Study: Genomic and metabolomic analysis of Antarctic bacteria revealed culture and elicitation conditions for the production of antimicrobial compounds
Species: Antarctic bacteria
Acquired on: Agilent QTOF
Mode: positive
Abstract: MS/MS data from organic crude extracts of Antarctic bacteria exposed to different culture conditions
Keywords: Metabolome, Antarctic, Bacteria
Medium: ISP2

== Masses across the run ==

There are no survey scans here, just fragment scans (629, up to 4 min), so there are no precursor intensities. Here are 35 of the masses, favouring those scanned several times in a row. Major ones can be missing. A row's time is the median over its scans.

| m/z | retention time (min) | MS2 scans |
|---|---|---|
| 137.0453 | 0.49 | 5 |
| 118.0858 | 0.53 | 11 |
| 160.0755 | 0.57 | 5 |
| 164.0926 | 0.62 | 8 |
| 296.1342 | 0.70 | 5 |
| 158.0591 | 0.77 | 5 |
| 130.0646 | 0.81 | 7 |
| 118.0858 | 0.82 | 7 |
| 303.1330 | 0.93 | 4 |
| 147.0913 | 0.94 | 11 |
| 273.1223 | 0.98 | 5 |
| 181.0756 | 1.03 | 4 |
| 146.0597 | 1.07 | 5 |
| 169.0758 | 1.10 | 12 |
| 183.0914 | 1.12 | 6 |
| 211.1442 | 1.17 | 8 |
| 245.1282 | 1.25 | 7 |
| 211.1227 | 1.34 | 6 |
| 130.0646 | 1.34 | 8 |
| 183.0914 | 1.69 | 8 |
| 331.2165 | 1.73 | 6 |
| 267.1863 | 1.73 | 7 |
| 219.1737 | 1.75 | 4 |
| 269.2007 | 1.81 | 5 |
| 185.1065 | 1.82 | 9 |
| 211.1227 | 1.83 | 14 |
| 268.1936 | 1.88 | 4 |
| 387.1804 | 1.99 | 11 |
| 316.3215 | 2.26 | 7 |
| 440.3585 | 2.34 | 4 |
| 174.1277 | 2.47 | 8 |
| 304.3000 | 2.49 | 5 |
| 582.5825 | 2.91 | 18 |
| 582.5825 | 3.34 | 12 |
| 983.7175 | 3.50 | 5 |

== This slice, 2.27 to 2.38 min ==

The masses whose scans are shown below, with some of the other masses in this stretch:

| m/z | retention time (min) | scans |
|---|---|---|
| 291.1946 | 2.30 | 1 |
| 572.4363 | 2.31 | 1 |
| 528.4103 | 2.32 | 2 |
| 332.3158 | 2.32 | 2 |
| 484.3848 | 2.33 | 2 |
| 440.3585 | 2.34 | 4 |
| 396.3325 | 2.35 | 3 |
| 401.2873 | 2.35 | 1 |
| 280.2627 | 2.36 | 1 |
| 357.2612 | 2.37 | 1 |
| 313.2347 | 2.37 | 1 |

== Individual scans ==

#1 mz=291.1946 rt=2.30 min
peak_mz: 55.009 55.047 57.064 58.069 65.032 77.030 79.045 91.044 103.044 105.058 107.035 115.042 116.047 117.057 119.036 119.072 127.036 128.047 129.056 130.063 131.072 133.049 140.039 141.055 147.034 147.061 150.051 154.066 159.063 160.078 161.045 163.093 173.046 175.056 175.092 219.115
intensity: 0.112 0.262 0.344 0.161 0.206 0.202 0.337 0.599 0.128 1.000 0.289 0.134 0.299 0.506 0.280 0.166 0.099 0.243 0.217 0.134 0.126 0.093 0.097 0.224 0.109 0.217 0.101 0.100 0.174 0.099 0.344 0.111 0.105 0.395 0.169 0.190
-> Ion formula probably C18H27O3+. This scan alone may not settle the call. Much of the strong signal is not assigned to this ion.

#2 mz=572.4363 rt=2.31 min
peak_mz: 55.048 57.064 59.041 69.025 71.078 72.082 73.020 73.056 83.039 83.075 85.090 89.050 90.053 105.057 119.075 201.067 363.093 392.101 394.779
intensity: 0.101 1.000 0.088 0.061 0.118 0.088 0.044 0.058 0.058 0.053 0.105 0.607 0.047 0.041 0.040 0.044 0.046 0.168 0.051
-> Ion formula C28H62NO10+; adduct and structure open. This scan alone may not settle the call. Much of the strong signal is not assigned to this ion.

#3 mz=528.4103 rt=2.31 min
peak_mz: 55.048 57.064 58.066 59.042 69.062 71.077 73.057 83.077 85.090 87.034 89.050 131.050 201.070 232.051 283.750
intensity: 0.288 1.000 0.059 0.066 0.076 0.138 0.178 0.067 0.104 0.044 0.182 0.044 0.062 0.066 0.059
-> Ion formula probably C26H58NO9+. This scan alone may not settle the call. Much of the strong signal is not assigned to this ion.

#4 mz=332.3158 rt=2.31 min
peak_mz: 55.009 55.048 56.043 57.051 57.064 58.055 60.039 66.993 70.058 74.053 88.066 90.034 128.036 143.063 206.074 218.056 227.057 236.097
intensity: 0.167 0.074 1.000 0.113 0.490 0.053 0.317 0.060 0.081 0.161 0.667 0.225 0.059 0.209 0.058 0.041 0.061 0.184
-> Ion formula C19H42NO3+; adduct and structure open. This scan alone may not settle the call. Much of the strong signal is not assigned to this ion.

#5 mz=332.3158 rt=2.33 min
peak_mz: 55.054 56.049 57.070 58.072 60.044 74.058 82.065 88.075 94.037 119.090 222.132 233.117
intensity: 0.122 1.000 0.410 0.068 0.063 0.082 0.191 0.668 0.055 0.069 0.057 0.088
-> Ion formula probably C19H42NO3+. This ion alone may not settle the call.
Fragment ions: 88.075 C4H10NO+; 82.065 C5H8N+; 60.044 C2H6NO+; 57.070 C4H9+; 56.049 C3H6N+; 55.054 C4H7+

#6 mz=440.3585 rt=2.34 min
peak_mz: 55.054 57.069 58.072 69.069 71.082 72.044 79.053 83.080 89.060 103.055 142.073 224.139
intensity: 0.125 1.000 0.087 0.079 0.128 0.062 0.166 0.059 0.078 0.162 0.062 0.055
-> Ion formula probably C22H50NO7+.
Possible structures for C22H46O7 [M+NH4]+ (probability): CCCCCCOCCOCCOCCOCCOCCOCCOCCCC (12%); CCCCCCCCCCOCCOCCOCCOCCOCCOCCO (4%); not listed (84%)
Fragment ions: 103.055 C8H7+; 89.060 C4H9O2+; 79.053 C6H7+; 69.069 C5H9+; 57.069 C4H9+; 55.054 C4H7+

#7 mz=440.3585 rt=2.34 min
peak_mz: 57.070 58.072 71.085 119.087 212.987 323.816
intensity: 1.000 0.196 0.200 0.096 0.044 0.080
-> Likely formula C22H46O7 ([M+NH4]+, ion C22H50NO7+). Likely class: Organooxygen compounds.
Possible structures for C22H46O7 [M+NH4]+ (probability): CCCCCCCCCCOCCOCCOCCOCCOCCOCCO (50%); not listed (50%)
Fragment ions: 119.087 C9H11+; 71.085 C5H11+; 57.070 C4H9+

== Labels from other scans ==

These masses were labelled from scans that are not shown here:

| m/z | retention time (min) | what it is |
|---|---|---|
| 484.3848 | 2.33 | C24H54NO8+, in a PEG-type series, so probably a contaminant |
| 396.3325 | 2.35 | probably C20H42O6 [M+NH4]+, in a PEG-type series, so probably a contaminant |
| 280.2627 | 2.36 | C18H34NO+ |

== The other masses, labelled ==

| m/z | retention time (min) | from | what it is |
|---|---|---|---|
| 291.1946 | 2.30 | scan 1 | tentatively C18H27O3+ (the spectrum may be mixed) |
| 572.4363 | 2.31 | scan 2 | probably C28H62NO10+ (the spectrum may be mixed), in a PEG-type series, so probably a contaminant |
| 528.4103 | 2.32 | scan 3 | tentatively C26H58NO9+ (the spectrum may be mixed), in a PEG-type series, so probably a contaminant |
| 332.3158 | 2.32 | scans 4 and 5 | probably C19H42NO3+ (the spectrum may be mixed) |
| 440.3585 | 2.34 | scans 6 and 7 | probably C22H46O7 [M+NH4]+, in a PEG-type series, so probably a contaminant |
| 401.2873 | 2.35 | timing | probably [M+Na]+ of the molecule that gives 396.3325 (C20H42O6), in a PEG-type series, so probably a contaminant |
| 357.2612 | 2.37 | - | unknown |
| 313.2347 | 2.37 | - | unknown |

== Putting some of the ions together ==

- At 2.35 min, 2 masses probably come from one molecule, C20H42O6, in a PEG-type series, so probably a contaminant: 396.3325 [M+NH4]+ and 401.2873 [M+Na]+.